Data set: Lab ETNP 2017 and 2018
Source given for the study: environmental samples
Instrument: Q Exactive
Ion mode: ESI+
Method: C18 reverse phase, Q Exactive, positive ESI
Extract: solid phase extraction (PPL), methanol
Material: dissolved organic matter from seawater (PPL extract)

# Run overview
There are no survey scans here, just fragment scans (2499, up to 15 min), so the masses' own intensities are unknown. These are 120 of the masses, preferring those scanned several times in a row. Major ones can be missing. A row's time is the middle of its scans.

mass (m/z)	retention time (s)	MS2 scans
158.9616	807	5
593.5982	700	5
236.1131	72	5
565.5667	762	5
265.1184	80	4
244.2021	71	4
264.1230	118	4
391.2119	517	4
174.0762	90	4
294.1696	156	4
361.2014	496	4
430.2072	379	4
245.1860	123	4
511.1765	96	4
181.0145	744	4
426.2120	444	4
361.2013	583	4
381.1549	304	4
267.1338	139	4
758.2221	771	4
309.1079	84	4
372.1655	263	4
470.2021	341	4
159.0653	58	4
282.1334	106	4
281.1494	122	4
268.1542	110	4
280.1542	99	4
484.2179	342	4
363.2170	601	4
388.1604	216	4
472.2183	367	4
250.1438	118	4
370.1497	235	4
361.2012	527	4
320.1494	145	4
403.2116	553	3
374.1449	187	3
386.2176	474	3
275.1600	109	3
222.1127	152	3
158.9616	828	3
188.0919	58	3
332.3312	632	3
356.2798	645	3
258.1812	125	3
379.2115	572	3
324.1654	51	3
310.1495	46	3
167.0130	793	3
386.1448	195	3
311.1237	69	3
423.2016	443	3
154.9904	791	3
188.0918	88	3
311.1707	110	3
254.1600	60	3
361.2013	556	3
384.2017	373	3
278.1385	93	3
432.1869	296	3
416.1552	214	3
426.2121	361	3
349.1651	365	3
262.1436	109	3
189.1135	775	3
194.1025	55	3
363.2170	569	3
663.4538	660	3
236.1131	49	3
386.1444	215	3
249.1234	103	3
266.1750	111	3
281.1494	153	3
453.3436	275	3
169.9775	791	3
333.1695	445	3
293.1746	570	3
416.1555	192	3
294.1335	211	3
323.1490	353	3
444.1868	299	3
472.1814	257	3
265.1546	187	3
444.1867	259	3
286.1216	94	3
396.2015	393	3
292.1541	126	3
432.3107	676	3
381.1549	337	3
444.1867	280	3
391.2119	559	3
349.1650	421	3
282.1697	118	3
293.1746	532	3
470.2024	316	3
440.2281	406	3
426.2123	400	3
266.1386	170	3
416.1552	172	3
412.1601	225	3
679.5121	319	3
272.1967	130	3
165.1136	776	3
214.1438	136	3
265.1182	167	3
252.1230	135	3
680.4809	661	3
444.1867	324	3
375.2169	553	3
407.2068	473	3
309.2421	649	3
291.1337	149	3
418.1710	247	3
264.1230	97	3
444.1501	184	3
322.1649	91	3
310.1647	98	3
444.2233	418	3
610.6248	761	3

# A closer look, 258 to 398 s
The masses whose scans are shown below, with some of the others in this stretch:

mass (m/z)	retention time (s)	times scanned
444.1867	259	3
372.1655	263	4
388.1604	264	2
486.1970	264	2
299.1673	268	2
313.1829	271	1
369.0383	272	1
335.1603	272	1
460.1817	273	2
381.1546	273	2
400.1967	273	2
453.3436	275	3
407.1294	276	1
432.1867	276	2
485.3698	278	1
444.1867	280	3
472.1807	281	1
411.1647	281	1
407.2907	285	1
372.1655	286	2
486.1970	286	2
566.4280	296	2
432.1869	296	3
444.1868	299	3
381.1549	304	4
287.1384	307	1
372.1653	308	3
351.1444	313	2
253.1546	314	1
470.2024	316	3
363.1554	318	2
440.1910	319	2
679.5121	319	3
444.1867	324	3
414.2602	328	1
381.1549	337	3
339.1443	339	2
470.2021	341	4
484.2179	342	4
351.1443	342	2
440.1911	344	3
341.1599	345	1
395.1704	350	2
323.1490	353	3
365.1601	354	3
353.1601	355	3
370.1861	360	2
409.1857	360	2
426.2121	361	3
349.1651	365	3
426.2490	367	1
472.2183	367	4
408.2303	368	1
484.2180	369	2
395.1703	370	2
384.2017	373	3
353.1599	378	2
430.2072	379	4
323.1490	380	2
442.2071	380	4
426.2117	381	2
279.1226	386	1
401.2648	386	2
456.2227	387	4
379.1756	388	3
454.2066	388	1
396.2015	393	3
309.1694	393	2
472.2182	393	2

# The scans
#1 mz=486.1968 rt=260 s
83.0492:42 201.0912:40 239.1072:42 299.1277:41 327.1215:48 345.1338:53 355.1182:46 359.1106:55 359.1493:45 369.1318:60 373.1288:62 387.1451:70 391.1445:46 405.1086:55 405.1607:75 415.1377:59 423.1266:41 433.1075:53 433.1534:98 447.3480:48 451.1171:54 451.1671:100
Fragment formulas: 415.1377 C22H23O8+, 387.1451 C21H23O7+, 373.1288 C20H21O7+, 369.1318 C21H21O6+, 345.1338 C19H21O6+, 327.1215 C19H19O5+. Likely formula C22H28O11 ([M+NH4]+, ion C22H32NO11+).

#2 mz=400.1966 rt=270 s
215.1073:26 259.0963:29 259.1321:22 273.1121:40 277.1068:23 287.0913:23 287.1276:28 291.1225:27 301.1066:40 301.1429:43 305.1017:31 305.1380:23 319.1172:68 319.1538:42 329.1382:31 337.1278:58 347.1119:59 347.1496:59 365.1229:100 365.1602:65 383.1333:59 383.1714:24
Mass differences fit H2O + NH3 to 365.1602. Likely formula C19H26O8 ([M+NH4]+, ion C19H30NO8+).

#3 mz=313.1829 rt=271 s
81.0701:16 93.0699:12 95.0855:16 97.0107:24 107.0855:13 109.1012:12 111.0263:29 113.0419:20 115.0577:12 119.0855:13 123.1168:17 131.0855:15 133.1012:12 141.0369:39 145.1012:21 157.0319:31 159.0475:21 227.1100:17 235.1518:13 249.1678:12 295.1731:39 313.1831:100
Mass differences fit H2O to 295.1731, CH2O2 + H2O to 249.1678. Tentative composition C17H29O3S+. This scan alone may not settle the call.

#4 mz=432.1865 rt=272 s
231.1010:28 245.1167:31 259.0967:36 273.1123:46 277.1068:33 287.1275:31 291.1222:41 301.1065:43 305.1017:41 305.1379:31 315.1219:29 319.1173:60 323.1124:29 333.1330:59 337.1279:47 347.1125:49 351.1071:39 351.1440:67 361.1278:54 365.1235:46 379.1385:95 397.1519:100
Assigned ions: 379.1385 C19H23O8+, 351.1440 C18H23O7+, 319.1173 C17H19O6+. Likely formula C19H26O10 ([M+NH4]+, ion C19H30NO10+).

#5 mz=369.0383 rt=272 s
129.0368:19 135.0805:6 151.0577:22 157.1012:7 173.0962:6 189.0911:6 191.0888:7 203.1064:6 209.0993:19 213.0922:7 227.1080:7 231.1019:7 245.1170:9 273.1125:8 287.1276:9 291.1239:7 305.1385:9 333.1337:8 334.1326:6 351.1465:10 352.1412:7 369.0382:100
Fragments with one fitting formula: 157.1012 C12H13+, 135.0805 C9H11O+. Tentative formulas, best first: C16H18O4PS2+ 0.30.

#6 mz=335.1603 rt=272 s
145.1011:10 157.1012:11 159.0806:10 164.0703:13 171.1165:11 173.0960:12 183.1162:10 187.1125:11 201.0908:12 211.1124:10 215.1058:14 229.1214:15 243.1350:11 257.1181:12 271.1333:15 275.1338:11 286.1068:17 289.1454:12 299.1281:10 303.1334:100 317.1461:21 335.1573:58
Likely calcium adduct ion: CaC17H29NOS+.

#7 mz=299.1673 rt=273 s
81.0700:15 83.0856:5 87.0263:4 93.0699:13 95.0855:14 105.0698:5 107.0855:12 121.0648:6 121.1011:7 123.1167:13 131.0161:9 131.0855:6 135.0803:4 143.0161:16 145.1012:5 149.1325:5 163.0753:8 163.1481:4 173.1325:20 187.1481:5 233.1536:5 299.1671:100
Peaks explained: 173.1325 C13H17+, 143.0161 C6H7O2S+, 123.1167 C9H15+, 95.0855 C7H11+, 93.0699 C7H9+, 81.0700 C6H9+. Tentative composition C16H27O3S+.

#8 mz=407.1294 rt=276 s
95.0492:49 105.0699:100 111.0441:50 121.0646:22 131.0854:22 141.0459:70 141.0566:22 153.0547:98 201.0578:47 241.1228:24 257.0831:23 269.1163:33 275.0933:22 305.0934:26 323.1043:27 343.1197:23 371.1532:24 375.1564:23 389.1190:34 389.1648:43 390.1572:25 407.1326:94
Mass differences fit H2O to 389.1190. Likely formula C18H24O9 ([M+Na]+, ion C18H24NaO9+). This ion alone may not settle the call.

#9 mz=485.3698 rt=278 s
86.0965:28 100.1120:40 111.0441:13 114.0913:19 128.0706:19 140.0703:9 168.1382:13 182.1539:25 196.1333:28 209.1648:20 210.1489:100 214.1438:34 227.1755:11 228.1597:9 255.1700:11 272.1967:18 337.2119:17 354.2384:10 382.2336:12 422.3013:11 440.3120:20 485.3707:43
Mass differences fit C2H7N to 440.3120. Fragment formulas: 210.1489 C12H20NO2+, 100.1120 C6H14N+. Likely formula C25H48N4O5 ([M+H]+, ion C25H49N4O5+).

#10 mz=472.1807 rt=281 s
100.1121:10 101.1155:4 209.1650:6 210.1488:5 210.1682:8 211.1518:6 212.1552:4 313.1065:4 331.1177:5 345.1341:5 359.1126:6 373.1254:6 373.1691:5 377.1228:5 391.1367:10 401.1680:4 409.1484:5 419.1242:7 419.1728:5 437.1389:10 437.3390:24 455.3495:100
Peaks explained: 359.1126 C19H19O7+, 210.1488 C12H20NO2+. Likely formula C21H26O11 ([M+NH4]+, ion C21H30NO11+). Some main peaks are unassigned, so the spectrum may be mixed.

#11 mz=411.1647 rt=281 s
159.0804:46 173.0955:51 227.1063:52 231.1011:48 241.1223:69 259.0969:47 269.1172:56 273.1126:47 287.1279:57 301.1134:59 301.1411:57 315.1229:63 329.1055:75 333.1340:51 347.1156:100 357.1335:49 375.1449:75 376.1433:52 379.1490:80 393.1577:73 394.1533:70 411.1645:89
Mass differences fit 3 H2O to 357.1335, C6H12O6 to 231.1011. Fragment formulas: 375.1449 C20H23O7+, 241.1223 C16H17O2+. Likely formula C20H26O9 ([M+H]+, ion C20H27O9+).

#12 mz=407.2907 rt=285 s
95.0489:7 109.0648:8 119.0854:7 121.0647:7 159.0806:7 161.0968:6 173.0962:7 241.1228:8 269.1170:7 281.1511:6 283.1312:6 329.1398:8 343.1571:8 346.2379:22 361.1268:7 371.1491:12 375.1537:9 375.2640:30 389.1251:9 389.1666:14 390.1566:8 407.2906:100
Mass differences fit CH4O to 375.2640. Fragments with one fitting formula: 121.0647 C8H9O+, 119.0854 C9H11+, 109.0648 C7H9O+, 95.0489 C6H7O+.

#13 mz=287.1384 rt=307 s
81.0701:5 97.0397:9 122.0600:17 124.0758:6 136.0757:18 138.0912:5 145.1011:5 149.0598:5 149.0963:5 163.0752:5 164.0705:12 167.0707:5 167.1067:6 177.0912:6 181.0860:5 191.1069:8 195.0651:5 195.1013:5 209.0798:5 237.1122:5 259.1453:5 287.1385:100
Fragments with one fitting formula: 167.0707 C9H11O3+, 136.0757 C8H10NO+, 124.0758 C7H10NO+, 122.0600 C7H8NO+, 97.0397 C4H5N2O+. Tentative formulas, best first: C16H19N2O3+ 0.26.

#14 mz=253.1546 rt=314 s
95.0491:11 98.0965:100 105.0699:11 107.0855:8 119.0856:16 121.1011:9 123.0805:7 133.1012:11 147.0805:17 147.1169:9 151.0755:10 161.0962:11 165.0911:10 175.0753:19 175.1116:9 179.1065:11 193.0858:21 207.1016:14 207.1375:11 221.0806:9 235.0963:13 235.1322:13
Fragment formulas: 193.0858 C11H13O3+, 175.0753 C11H11O2+, 147.0805 C10H11O+, 98.0965 C6H12N+. Tentative composition C13H21N2O3+.

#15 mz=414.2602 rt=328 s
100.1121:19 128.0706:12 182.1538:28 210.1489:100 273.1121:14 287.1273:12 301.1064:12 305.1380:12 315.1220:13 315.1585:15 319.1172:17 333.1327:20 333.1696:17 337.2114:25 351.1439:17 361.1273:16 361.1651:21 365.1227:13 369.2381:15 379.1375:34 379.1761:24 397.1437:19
Mass differences fit CH3NO to 369.2381. Fragments with one fitting formula: 128.0706 C6H10NO2+, 100.1121 C6H14N+.

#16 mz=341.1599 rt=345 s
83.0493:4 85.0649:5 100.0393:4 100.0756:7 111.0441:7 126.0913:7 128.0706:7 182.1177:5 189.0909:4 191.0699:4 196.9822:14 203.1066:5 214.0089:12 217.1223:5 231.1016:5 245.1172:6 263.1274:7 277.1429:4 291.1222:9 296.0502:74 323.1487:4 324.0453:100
Fragment formulas: 291.1222 C16H19O5+, 263.1274 C15H19O4+. Tentative composition C17H25O7+. Some main peaks are unassigned, so the spectrum may be mixed.

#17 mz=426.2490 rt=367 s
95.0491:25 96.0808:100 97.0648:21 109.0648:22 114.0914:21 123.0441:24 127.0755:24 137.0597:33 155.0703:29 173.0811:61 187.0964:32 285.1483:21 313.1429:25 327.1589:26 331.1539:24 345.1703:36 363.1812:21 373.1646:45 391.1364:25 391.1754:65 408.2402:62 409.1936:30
Fragments with one fitting formula: 155.0703 C8H11O3+, 127.0755 C7H11O2+, 123.0441 C7H7O2+, 96.0808 C6H10N+, 95.0491 C6H7O+.

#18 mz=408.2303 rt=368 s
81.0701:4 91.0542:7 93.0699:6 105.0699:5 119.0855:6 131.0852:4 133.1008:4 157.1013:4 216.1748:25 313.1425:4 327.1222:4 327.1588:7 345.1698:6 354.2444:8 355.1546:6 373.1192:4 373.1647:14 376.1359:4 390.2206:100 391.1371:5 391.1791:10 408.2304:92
Mass differences fit H2O to 390.2206. Likely formula C23H34ClNO3 ([M+H]+, ion C23H35ClNO3+). This scan alone may not settle the call.
Structure candidates for C23H34ClNO3 [M+H]+, most likely first:
  0.09 Pinnarine, CC1=CCC2CCCC3(CCCC3C(C)C=CC(O)C=C(Cl)CCOC1=O)N2
  0.04 CC1C=CC(O)C=C(Cl)CCOC(=O)C2CCC3CCCC4(CCCC14)N3C2
  0.87 something else

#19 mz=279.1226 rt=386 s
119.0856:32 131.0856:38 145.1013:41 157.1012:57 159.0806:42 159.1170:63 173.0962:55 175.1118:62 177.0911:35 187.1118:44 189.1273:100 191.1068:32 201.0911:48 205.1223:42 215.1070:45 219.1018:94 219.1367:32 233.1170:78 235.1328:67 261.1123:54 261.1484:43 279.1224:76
Assigned product ions: 233.1170 C14H17O3+, 219.1018 C13H15O3+, 189.1273 C13H17O+. Likely formula C15H18O5 ([M+H]+, ion C15H19O5+).

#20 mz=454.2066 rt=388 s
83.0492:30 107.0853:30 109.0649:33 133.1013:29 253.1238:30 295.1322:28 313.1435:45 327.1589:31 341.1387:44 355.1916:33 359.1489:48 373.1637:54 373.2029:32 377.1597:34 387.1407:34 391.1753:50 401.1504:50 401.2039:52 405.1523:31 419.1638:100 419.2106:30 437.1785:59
Fragment formulas: 391.1753 C21H27O7+, 373.1637 C21H25O6+, 359.1489 C20H23O6+, 313.1435 C19H21O4+. Ion formula C22H32NO9+; adduct and structure open.

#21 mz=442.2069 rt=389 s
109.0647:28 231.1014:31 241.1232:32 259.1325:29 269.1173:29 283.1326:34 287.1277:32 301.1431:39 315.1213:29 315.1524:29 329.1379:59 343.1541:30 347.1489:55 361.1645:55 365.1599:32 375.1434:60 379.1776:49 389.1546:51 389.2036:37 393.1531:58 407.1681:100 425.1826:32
Assigned product ions: 393.1531 C20H25O8+, 375.1434 C20H23O7+, 361.1645 C20H25O6+, 329.1379 C19H21O5+. Ion formula C21H32NO9+; adduct and structure open.

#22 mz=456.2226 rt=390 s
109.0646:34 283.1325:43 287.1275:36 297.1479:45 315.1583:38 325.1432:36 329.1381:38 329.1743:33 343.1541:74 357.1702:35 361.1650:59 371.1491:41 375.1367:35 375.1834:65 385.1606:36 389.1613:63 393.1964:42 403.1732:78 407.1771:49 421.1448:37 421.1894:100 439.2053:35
Assigned ions: 361.1650 C20H25O6+, 343.1541 C20H23O5+, 297.1479 C19H21O3+. Likely formula C22H30O9 ([M+NH4]+, ion C22H34NO9+).

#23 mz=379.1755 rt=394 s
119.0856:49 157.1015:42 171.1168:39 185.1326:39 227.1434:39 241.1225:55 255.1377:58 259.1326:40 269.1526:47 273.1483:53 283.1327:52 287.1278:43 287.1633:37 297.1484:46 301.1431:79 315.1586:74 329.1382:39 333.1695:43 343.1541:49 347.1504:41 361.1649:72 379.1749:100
Ion formula C20H27O7+; adduct and structure open.

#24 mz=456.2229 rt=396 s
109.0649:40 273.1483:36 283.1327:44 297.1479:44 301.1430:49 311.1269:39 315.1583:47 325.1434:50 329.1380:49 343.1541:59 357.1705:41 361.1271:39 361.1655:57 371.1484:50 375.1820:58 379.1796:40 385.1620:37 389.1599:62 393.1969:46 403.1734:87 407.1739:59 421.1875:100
Fragments: 421.1875 C22H29O8+, 389.1599 C21H25O7+, 361.1655 C20H25O6+, 343.1541 C20H23O5+. Likely formula C22H30O9 ([M+NH4]+, ion C22H34NO9+).

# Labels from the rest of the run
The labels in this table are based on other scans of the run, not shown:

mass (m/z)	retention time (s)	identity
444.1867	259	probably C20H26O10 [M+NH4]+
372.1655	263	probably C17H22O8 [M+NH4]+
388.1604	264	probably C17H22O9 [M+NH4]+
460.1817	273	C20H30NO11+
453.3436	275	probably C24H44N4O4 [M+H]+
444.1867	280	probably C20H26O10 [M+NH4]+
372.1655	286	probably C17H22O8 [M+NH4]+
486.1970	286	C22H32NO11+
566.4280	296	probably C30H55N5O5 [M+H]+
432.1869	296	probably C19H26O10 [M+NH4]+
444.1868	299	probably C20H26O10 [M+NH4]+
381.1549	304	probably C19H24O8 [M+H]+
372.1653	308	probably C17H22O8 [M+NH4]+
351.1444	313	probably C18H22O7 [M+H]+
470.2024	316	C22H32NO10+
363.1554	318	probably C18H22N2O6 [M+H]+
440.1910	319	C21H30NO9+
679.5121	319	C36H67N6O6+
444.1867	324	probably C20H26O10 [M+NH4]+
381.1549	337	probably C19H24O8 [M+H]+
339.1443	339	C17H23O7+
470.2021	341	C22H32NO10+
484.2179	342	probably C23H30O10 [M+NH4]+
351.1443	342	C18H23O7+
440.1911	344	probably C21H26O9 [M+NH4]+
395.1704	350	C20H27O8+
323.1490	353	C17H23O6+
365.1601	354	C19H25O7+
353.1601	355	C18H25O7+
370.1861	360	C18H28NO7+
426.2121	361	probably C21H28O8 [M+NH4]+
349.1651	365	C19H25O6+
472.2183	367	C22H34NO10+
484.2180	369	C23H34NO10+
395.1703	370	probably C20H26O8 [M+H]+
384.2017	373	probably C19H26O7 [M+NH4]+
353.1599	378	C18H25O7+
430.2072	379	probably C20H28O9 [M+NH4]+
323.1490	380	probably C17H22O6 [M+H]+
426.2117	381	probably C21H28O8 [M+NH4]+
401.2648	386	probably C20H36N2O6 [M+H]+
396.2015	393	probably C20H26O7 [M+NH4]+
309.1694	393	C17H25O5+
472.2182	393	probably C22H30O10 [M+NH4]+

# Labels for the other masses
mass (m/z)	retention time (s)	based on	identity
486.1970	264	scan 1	probably C22H28O11 [M+NH4]+
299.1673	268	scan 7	tentatively C16H27O3S+
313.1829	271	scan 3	tentatively C17H29O3S+
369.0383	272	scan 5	unlabelled
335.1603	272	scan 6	probably a calcium adduct ion
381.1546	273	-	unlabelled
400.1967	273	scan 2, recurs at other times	probably C19H26O8 [M+NH4]+ (perhaps background, or a peak's tail)
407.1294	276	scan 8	probably C18H24O9 [M+Na]+
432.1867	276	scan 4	probably C19H26O10 [M+NH4]+
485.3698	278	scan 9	probably C25H48N4O5 [M+H]+
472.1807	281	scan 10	probably C21H26O11 [M+NH4]+ (the spectrum may be mixed)
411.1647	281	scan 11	probably C20H26O9 [M+H]+
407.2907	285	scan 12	unlabelled
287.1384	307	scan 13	unlabelled
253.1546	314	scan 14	tentatively C13H21N2O3+
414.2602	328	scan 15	unlabelled
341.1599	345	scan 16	tentatively C17H25O7+ (the spectrum may be mixed)
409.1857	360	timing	probably [M+H]+ of the molecule that gives 426.2121 (C21H28O8)
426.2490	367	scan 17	unlabelled
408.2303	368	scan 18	probably C23H34ClNO3 [M+H]+
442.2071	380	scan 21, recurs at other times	C21H32NO9+ (perhaps background, or a peak's tail)
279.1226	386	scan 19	probably C15H18O5 [M+H]+
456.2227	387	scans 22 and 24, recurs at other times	probably C22H30O9 [M+NH4]+ (perhaps background, or a peak's tail)
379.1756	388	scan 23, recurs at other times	C20H27O7+ (perhaps background, or a peak's tail)
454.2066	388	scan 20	C22H32NO9+

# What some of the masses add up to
- At 361 s, 2 masses probably come from one molecule, C21H28O8: 426.2121 [M+NH4]+ and 409.1857 [M+H]+.